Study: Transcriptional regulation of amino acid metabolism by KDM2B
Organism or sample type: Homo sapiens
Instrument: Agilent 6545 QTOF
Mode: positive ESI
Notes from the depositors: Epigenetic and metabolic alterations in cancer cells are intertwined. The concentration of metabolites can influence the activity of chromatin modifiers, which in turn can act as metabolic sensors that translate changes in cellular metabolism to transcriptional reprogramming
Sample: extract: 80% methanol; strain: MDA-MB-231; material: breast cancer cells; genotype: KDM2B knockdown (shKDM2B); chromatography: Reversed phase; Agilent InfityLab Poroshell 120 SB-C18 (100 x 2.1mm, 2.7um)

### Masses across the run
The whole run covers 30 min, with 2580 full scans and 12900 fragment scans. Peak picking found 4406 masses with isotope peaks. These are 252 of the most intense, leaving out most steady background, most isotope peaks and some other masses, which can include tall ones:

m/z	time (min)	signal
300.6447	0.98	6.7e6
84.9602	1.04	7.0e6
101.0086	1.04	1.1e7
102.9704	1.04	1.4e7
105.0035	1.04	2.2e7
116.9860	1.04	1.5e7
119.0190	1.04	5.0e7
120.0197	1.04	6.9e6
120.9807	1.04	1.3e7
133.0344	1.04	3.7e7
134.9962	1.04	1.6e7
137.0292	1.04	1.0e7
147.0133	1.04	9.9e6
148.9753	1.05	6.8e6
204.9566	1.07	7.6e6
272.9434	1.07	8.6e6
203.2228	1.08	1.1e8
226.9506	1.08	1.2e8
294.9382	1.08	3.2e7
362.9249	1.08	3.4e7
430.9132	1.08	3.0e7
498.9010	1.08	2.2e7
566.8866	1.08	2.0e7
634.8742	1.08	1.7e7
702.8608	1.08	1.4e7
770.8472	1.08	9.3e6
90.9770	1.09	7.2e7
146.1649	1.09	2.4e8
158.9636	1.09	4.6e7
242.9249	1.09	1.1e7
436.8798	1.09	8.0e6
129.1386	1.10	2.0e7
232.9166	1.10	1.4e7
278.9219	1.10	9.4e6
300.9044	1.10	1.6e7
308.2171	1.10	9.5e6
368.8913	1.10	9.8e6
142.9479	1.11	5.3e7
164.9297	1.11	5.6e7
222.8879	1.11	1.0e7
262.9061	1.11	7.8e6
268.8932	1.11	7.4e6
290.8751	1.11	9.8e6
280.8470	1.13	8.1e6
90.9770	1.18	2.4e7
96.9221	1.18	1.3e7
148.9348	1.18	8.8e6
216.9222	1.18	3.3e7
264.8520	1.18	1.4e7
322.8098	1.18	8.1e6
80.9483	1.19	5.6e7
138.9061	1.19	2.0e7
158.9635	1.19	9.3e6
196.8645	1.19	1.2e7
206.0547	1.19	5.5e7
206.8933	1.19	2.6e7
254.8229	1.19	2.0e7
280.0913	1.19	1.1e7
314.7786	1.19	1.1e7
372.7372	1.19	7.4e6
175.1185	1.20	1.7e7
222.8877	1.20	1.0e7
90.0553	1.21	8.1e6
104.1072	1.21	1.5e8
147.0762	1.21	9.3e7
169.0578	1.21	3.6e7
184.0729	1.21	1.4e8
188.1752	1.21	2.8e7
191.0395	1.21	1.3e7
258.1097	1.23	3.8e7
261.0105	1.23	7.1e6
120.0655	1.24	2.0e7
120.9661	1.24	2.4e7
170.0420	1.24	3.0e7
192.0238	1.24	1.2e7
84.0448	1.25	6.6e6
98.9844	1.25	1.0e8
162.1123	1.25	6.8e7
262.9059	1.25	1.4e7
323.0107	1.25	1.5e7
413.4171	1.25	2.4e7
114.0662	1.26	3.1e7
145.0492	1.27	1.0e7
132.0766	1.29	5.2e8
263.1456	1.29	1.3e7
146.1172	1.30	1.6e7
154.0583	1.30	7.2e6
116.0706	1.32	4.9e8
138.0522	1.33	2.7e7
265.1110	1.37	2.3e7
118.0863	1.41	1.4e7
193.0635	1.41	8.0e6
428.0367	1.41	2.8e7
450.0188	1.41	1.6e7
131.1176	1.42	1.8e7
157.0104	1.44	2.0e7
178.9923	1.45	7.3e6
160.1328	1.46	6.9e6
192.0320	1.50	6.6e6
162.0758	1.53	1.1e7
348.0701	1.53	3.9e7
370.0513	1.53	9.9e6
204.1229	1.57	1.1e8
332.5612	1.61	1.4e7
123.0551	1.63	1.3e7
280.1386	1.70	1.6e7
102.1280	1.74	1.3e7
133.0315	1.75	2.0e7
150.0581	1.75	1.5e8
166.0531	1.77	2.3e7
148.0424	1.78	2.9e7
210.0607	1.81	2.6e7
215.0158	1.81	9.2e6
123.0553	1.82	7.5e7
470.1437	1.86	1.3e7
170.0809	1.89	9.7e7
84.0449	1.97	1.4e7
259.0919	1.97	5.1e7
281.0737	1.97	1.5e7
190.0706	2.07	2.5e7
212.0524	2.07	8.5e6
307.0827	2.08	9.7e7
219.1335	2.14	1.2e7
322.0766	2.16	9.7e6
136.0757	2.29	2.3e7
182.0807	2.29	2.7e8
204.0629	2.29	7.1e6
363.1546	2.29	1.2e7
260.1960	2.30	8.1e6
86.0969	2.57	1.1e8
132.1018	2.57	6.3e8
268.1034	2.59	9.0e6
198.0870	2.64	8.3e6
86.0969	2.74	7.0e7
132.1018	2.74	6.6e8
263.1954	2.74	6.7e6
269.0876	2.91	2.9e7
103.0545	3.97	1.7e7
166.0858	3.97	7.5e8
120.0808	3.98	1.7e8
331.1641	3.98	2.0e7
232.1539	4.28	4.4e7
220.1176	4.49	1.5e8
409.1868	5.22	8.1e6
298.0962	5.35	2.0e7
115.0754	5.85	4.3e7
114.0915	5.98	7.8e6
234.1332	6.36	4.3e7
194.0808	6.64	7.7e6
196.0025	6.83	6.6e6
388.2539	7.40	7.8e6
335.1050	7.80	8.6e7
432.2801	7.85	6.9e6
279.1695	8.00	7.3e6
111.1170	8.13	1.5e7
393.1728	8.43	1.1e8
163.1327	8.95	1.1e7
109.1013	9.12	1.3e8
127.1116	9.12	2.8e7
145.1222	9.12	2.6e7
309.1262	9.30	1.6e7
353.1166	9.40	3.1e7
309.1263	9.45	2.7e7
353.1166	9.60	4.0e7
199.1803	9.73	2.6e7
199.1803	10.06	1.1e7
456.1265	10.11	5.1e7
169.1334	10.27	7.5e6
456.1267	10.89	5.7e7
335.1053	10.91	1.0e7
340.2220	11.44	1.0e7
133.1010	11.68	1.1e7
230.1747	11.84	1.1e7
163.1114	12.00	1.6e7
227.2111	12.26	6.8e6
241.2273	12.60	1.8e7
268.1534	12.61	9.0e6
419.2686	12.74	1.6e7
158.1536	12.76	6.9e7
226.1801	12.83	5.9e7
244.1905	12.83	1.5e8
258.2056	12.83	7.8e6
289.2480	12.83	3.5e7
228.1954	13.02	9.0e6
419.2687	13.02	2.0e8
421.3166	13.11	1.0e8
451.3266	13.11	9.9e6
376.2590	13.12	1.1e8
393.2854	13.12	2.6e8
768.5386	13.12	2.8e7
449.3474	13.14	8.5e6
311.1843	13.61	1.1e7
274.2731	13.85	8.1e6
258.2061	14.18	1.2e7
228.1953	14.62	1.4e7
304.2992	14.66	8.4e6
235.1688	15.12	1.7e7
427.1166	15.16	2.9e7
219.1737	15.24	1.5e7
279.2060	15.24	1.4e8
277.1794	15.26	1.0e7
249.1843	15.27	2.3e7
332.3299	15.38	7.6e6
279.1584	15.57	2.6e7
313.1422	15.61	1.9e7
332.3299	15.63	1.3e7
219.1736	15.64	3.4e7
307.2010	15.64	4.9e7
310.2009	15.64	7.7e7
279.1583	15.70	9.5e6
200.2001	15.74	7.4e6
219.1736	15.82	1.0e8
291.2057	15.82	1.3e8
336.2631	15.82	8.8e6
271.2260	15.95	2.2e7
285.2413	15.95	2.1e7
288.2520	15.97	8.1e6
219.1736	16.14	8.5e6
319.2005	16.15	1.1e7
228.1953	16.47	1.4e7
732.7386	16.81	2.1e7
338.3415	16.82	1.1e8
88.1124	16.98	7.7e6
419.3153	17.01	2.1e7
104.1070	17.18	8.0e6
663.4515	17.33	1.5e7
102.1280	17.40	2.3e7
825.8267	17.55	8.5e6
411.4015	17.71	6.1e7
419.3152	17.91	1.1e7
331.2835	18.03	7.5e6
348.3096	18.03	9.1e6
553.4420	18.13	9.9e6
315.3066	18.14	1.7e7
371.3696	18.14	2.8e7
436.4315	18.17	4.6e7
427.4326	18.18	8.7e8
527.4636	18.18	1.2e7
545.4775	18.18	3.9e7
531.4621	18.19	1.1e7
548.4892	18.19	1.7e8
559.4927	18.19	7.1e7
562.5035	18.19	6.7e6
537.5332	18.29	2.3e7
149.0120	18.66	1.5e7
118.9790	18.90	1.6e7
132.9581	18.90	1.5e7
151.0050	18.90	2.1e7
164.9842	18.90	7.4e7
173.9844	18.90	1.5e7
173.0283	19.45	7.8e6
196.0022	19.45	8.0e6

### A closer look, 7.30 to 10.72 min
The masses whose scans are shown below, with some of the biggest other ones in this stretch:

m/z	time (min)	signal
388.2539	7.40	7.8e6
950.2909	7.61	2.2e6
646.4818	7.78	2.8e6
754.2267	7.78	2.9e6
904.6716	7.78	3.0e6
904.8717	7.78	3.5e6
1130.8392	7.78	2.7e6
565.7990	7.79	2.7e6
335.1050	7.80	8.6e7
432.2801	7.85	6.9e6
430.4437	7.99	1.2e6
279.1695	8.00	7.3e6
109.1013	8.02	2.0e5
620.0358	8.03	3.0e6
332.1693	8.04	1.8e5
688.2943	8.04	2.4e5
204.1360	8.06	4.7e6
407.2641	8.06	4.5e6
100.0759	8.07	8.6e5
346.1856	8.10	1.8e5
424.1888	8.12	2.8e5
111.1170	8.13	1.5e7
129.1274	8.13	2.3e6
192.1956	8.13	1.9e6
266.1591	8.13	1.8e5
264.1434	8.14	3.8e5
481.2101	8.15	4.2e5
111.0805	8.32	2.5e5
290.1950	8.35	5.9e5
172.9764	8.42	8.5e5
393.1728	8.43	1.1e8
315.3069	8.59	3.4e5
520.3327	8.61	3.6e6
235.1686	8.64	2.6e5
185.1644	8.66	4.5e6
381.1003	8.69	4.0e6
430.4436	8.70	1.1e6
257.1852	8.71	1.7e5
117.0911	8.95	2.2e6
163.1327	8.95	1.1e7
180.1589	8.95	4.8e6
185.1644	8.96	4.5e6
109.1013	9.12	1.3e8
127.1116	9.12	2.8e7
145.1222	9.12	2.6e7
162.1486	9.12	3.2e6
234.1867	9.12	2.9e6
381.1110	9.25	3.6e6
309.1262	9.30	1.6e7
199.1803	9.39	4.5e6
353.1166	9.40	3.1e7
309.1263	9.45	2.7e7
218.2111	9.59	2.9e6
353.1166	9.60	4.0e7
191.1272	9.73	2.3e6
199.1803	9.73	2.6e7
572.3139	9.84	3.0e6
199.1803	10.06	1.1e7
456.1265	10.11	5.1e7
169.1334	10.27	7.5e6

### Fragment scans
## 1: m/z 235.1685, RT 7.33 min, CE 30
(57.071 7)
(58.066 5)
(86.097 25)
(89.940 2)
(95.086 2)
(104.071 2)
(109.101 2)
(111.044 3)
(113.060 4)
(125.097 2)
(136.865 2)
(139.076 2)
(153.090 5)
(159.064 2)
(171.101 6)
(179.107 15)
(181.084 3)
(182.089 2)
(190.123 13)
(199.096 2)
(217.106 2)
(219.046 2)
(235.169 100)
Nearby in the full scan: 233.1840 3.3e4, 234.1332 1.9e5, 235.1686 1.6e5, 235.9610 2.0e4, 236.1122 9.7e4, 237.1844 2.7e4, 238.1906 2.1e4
Losses from the precursor: C4H8 to 179.107. Fragments with one fitting formula: 125.097 C8H13O+, 113.060 C6H9O2+, 111.044 C6H7O2+, 109.101 C8H13+, 95.086 C7H11+, 86.097 C5H12N+, 58.066 C3H8N+, 57.071 C4H9+. Commonly read as 86.097 (leucine or isoleucine immonium), though other structures fit.

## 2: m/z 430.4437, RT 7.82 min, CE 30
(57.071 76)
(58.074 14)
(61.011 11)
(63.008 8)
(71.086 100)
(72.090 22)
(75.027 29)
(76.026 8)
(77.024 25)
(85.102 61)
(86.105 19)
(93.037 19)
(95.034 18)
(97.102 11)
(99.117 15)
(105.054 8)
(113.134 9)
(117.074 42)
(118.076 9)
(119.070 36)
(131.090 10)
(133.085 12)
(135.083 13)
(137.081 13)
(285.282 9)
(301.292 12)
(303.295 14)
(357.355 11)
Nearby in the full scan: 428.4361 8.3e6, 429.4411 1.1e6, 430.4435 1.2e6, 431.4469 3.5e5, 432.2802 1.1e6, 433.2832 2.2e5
Fragments with one fitting formula: 119.070 C5H11O3+, 99.117 C7H15+, 97.102 C7H13+, 85.102 C6H13+, 77.024 C2H5O3+, 71.086 C5H11+.

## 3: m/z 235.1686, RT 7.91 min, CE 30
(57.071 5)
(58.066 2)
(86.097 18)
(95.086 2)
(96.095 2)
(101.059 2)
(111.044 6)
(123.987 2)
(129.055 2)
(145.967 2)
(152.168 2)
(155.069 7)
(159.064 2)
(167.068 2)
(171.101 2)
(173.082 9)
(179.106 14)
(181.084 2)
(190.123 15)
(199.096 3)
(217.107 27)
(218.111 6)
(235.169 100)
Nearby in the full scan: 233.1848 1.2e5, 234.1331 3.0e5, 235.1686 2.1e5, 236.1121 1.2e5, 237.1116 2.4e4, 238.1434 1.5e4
Losses from the precursor: C4H8 to 179.106. Fragments with one fitting formula: 111.044 C6H7O2+, 95.086 C7H11+, 86.097 C5H12N+, 57.071 C4H9+. Commonly read as 86.097 (leucine or isoleucine immonium), though other structures fit.

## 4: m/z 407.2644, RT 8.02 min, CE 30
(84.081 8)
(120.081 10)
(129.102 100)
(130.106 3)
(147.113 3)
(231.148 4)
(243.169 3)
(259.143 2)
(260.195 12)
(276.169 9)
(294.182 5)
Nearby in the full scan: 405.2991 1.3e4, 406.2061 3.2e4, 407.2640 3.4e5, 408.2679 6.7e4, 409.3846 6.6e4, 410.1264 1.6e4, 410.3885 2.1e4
[M+H]+ of C21H34N4O4; a weak lead is Lys-Phe-Leu, CC(C)CC(NC(=O)C(Cc1ccccc1)NC(=O)C(N)CCCCN)C(=O)O or something close to it. Confidence 0.52. Class: Polypeptides.
Peak formulas, by exact mass: 84.081 C5H10N+; 120.081 C8H10N+; 129.102 C6H13N2O+; 294.182 C15H24N3O3+
Ranked candidates for C21H34N4O4 [M+H]+: Lys-Phe-Leu, CC(C)CC(NC(=O)C(Cc1ccccc1)NC(=O)C(N)CCCCN)C(=O)O, p=8%; Lys-Phe-Ile, CCC(C)C(NC(=O)C(Cc1ccccc1)NC(=O)C(N)CCCCN)C(=O)O, p=5%; something else, p=87%

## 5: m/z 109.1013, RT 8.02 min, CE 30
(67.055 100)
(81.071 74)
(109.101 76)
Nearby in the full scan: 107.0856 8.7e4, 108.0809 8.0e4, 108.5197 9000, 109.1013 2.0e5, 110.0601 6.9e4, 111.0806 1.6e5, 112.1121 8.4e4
Likely formula C8H14O ([M+H-H2O]+, ion C8H13+). A better scan would help confirm this. Confidence 0.76.
Peak formulas, by exact mass: 67.055 C5H7+ (C3H6 lost); 81.071 C6H9+ (C2H4 lost); 109.101 C8H13+ precursor

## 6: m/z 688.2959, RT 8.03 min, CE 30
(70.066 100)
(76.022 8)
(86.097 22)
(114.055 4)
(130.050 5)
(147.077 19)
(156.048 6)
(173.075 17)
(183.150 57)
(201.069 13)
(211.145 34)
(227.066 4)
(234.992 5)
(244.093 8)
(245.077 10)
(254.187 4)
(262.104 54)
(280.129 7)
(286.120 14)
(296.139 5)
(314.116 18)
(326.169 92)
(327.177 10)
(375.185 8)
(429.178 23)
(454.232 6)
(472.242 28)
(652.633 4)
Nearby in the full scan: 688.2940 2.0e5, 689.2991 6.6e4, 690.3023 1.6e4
Best ion formula, uncertain: C28H46N7O11S+. Confidence 0.51.
Peak formulas, by exact mass: 70.066 C4H8N+; 76.022 C2H6NS+; 86.097 C5H12N+; 130.050 C5H8NO3+; 147.077 C5H11N2O3+; 156.048 C7H10NOS+; 173.075 C7H13N2OS+; 183.150 C10H19N2O+; 201.069 C6H11N5OS+•; 211.145 C11H19N2O2+; 234.992 C7H7O7S+; 244.093 C9H14N3O5+; 245.077 C7H11N5O5+•; 262.104 C9H16N3O6+; 454.232 C20H32N5O7+; 472.242 C20H34N5O8+

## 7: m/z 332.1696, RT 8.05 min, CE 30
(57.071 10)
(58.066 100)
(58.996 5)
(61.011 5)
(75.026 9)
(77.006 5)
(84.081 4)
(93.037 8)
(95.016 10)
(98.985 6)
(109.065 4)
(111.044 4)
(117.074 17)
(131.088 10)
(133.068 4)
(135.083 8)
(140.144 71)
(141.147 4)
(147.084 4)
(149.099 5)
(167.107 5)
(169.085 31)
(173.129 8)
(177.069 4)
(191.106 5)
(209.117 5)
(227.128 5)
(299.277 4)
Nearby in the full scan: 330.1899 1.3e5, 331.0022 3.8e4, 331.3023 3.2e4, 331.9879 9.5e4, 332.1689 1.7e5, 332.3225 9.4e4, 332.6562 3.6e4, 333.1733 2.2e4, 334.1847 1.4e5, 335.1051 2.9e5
Best ion formula, uncertain: C15H26NO7+. Confidence 0.63. The spectrum may be mixed.
Peak formulas, by exact mass: 57.071 C4H9+; 109.065 C7H9O+; 111.044 C6H7O2+; 167.107 C10H15O2+; 209.117 C12H17O3+; 227.128 C12H19O4+

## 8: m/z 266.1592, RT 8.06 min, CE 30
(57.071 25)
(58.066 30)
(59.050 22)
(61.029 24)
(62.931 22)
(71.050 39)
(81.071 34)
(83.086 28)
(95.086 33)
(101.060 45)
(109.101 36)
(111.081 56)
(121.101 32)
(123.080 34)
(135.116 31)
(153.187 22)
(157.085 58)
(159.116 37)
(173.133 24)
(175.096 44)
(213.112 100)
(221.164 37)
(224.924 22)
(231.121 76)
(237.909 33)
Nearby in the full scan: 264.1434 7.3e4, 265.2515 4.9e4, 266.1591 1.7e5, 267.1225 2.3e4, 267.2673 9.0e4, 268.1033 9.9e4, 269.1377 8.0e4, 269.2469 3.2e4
Best ion formula, uncertain: C11H24NO6+. Confidence 0.59.
Peak formulas, by exact mass: 57.071 C4H9+; 58.066 C3H8N+; 59.050 C3H7O+; 61.029 C2H5O2+; 71.050 C4H7O+; 81.071 C6H9+; 83.086 C6H11+; 95.086 C7H11+; 101.060 C5H9O2+; 109.101 C8H13+; 111.081 C7H11O+; 121.101 C9H13+; 123.080 C8H11O+; 175.096 C8H15O4+ (C3H9NO2 lost)

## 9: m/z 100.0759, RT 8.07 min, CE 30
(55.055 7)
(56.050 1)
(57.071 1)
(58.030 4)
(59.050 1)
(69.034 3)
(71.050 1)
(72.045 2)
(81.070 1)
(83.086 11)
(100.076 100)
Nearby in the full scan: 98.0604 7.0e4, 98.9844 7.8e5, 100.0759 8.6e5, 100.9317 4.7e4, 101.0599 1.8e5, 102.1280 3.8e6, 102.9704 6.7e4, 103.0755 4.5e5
Best ion formula, uncertain: C5H10NO+. Confidence 0.85.
Peak formulas, by exact mass: 55.055 C4H7+ (CH3NO lost); 56.050 C3H6N+ (C2H4O lost); 57.071 C4H9+ (HNCO lost); 58.030 C2H4NO+ (C3H6 lost); 59.050 C3H7O+ (C2H3N lost); 69.034 C4H5O+ (CH5N lost); 71.050 C4H7O+ (CH3N lost); 72.045 C3H6NO+ (C2H4 lost); 100.076 C5H10NO+ precursor

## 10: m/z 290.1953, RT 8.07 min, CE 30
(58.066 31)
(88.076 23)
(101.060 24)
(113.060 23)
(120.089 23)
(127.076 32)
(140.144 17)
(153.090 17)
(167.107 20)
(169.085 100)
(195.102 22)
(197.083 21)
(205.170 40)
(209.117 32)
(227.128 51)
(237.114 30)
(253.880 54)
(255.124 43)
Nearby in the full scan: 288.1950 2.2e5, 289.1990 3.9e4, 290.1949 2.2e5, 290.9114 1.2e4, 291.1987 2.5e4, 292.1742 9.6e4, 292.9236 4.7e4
Best ion formula, uncertain: C14H28NO5+. The call may need more than this one scan. Much of the strong signal is not assigned to this ion.

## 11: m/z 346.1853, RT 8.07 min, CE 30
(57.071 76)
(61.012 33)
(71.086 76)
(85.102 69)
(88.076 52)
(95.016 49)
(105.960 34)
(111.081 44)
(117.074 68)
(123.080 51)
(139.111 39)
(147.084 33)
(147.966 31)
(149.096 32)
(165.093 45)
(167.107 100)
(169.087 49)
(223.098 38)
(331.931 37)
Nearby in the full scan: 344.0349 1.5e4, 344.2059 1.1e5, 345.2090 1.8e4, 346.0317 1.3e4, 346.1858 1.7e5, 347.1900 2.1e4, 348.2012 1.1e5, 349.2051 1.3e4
Ion formula C16H28NO7+; adduct and structure open. A better scan would help confirm this. Confidence 0.92.
Peak formulas, by exact mass: 57.071 C4H9+; 71.086 C5H11+; 85.102 C6H13+; 111.081 C7H11O+; 123.080 C8H11O+; 139.111 C9H15O+; 149.096 C10H13O+; 167.107 C10H15O2+; 169.087 C9H13O3+

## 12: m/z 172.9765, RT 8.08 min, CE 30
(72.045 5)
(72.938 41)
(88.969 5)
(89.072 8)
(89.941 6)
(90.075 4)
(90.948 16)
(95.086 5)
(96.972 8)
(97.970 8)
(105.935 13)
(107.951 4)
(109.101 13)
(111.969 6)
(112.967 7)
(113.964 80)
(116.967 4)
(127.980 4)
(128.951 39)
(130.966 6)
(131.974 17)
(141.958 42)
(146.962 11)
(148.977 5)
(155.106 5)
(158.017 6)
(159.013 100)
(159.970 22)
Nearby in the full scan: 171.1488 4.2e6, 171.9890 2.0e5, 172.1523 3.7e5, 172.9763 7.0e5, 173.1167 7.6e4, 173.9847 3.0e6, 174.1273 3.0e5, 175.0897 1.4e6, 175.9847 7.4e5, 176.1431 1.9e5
Reads as inorganic or metal-containing ion. Confidence 0.80.

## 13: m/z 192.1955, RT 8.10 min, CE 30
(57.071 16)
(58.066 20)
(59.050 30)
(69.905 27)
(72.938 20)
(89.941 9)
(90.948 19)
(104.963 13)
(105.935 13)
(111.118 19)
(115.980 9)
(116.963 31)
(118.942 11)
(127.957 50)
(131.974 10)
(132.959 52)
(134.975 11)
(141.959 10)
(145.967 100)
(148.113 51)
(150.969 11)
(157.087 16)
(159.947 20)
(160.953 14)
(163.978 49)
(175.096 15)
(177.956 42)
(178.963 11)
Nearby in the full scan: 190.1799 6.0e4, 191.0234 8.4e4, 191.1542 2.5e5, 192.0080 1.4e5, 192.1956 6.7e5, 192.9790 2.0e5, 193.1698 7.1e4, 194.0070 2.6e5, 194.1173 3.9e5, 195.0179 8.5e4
Likely formula C10H22O2 ([M+NH4]+, ion C10H26NO2+). Much of the strong signal is not assigned to this ion.

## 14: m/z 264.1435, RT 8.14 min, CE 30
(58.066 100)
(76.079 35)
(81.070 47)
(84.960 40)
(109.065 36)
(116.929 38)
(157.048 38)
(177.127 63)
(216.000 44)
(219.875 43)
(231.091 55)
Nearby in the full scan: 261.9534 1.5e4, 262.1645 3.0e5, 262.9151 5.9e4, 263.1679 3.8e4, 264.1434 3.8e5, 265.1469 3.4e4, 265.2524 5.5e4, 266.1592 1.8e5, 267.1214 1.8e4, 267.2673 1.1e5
Best ion formula, uncertain: C11H22NO6+. Much of the strong signal is not assigned to this ion.

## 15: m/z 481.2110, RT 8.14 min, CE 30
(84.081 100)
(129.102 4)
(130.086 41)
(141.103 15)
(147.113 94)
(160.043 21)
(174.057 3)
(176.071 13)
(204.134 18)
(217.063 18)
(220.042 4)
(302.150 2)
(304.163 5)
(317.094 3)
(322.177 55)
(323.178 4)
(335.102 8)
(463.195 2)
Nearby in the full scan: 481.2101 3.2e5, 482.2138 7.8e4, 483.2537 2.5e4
[M+H]+ of C22H32N4O6S; a weak lead is penicilloyl polylysine, CC1(C)SC(C(NC(=O)Cc2ccccc2)C(=O)NCCCCC(N)C(=O)O)NC1C(=O)O or something close to it. Confidence 0.52. Class: Carboxylic acids and derivatives.
Peak formulas, by exact mass: 84.081 C5H10N+; 130.086 C6H12NO2+; 141.103 C7H13N2O+; 147.113 C6H15N2O2+; 160.043 C6H10NO2S+; 176.071 C10H10NO2+; 204.134 C8H18N3O3+; 322.177 C16H24N3O4+; 335.102 C11H19N4O6S+
Ranked candidates for C22H32N4O6S [M+H]+: penicilloyl polylysine, CC1(C)SC(C(NC(=O)Cc2ccccc2)C(=O)NCCCCC(N)C(=O)O)NC1C(=O)O, p=33%; something else, p=67%

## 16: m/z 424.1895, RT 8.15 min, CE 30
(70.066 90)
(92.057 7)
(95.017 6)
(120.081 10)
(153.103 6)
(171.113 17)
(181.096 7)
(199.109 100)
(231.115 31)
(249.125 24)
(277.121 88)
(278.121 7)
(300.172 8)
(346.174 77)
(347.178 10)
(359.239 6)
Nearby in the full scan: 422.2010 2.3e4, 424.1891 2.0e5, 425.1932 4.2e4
Fragments with one fitting formula: 171.113 C8H15N2O2+, 153.103 C8H13N2O+, 120.081 C8H10N+.

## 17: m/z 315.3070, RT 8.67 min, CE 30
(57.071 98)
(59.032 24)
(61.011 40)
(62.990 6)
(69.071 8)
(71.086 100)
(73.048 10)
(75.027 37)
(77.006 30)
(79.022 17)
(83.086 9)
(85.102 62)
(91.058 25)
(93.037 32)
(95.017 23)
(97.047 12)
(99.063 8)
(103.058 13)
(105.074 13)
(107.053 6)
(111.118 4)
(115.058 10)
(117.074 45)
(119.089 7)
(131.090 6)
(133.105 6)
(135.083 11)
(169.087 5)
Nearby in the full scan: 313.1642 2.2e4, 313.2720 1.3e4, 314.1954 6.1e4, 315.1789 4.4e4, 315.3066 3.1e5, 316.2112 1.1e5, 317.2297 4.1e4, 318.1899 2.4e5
Fragments with one fitting formula: 85.102 C6H13+, 83.086 C6H11+, 71.086 C5H11+, 69.071 C5H9+.

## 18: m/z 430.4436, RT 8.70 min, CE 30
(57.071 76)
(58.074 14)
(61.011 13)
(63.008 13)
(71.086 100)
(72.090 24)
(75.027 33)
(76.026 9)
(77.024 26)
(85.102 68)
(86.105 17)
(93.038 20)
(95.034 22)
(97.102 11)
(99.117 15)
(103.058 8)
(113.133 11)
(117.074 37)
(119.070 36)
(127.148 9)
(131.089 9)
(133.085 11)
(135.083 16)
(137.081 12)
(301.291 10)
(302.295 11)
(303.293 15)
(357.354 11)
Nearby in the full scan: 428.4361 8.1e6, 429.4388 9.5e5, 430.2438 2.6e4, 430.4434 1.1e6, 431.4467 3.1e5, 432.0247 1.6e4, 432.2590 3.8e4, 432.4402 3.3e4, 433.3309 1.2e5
Fragments with one fitting formula: 119.070 C5H11O3+, 113.133 C8H17+, 99.117 C7H15+, 97.102 C7H13+, 85.102 C6H13+, 77.024 C2H5O3+, 71.086 C5H11+.

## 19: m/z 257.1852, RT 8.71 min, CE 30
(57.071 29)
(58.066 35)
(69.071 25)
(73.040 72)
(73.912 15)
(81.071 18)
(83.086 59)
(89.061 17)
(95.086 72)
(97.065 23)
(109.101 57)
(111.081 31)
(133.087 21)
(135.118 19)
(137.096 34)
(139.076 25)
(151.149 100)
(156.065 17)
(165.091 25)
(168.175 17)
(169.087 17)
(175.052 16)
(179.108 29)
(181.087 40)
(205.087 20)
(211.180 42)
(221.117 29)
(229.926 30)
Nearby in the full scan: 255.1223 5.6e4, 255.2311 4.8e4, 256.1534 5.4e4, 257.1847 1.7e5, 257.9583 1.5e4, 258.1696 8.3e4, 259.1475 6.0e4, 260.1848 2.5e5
Likely formula C13H24N2O3 ([M+H]+, ion C13H25N2O3+). Confidence 0.85.
Peak formulas, by exact mass: 57.071 C4H9+; 69.071 C5H9+; 73.040 C2H5N2O+; 81.071 C6H9+; 83.086 C6H11+; 95.086 C7H11+; 97.065 C6H9O+; 109.101 C8H13+; 111.081 C7H11O+; 135.118 C10H15+; 137.096 C9H13O+; 139.076 C8H11O2+; 151.149 C11H19+; 165.091 C10H13O2+; 168.175 C11H22N+ (C2H3NO3 lost); 169.087 C9H13O3+ (C4H12N2 lost); 211.180 C12H23N2O+ (CH2O2 lost)

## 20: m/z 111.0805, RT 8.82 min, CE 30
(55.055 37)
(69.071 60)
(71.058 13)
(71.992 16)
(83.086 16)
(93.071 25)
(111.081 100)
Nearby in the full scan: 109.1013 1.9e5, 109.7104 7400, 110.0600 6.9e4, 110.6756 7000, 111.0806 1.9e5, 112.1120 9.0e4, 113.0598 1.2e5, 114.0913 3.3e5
Ion formula C7H11O+; adduct and structure open. Confidence 1.00.
Peak formulas, by exact mass: 55.055 C4H7+ (C3H4O lost); 69.071 C5H9+ (C2H2O lost); 83.086 C6H11+ (CO lost); 93.071 C7H9+ (H2O lost); 111.081 C7H11O+ precursor

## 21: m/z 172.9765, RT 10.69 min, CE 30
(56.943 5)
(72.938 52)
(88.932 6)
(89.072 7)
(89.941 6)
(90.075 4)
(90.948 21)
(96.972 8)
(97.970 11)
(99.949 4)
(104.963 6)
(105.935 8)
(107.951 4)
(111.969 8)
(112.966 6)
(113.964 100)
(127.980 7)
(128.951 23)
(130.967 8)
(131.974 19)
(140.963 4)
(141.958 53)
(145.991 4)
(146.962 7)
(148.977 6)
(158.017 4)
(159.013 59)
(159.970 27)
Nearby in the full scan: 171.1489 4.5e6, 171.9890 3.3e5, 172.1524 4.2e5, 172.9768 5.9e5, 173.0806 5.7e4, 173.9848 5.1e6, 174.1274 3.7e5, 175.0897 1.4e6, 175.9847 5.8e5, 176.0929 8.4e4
Reads as inorganic or metal-containing ion. Confidence 0.80.

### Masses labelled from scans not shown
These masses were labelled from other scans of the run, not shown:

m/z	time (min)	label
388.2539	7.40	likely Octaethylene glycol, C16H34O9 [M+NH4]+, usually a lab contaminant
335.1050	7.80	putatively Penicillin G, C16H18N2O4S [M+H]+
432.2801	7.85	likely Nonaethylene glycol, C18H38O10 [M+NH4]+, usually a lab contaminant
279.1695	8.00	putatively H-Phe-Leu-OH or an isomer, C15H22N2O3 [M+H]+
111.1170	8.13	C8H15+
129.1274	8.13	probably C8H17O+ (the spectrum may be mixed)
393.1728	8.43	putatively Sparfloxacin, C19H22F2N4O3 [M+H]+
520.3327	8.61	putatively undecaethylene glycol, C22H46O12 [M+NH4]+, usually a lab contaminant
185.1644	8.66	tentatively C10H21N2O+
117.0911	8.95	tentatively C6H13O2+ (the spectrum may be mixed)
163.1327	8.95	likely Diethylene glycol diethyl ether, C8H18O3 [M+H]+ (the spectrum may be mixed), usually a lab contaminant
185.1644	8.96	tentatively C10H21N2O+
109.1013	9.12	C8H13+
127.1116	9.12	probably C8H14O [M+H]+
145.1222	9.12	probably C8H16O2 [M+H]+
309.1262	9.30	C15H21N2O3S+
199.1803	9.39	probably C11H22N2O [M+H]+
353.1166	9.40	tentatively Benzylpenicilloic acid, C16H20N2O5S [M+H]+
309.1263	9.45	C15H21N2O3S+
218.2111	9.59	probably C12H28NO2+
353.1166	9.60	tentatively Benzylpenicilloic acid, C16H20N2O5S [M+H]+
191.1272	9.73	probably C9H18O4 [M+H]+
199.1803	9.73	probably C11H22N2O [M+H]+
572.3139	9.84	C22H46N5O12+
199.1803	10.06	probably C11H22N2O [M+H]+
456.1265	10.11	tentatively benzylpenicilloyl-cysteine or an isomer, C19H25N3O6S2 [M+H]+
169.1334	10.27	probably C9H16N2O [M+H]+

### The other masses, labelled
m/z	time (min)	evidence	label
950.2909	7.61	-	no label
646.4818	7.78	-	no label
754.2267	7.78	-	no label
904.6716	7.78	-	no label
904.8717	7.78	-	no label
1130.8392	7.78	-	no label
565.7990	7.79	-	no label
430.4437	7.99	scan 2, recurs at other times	no label (perhaps background, or a peak's tail)
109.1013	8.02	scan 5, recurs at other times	probably C8H14O [M+H-H2O]+ (perhaps background, or a peak's tail)
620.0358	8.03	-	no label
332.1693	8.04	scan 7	tentatively C15H26NO7+ (the spectrum may be mixed)
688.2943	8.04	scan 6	tentatively C28H46N7O11S+
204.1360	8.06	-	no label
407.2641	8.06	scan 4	tentatively Lys-Phe-Leu or an isomer, C21H34N4O4 [M+H]+
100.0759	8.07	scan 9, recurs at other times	tentatively C5H10NO+ (perhaps background, or a peak's tail)
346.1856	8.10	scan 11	probably C16H28NO7+
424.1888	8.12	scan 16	no label
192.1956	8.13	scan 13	probably C10H22O2 [M+NH4]+ (the spectrum may be mixed)
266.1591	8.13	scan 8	tentatively C11H24NO6+
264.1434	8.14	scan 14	tentatively C11H22NO6+ (the spectrum may be mixed)
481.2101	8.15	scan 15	tentatively penicilloyl polylysine or an isomer, C22H32N4O6S [M+H]+
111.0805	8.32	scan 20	C7H11O+
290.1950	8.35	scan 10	tentatively C14H28NO5+ (the spectrum may be mixed)
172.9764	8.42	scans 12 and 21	probably an inorganic or metal-containing ion
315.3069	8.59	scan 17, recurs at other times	no label (perhaps background, or a peak's tail)
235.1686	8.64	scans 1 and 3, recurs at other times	no label (perhaps background, or a peak's tail)
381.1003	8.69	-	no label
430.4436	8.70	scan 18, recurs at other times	no label (perhaps background, or a peak's tail)
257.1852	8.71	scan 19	probably C13H24N2O3 [M+H]+
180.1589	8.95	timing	probably [M+NH4]+ of the molecule that gives 163.1327 (likely Diethylene glycol diethyl ether), usually a lab contaminant
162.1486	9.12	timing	probably [M+NH4]+ of the molecule that gives 145.1222 (C8H16O2)
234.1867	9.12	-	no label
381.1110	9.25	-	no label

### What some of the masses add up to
- At 8.95 min, 2 masses probably come from one molecule, likely Diethylene glycol diethyl ether (C8H18O3), usually a lab contaminant: 163.1327 [M+H]+ and 180.1589 [M+NH4]+.
- At 9.12 min, 2 masses probably come from one molecule, C8H16O2: 145.1222 [M+H]+ and 162.1486 [M+NH4]+.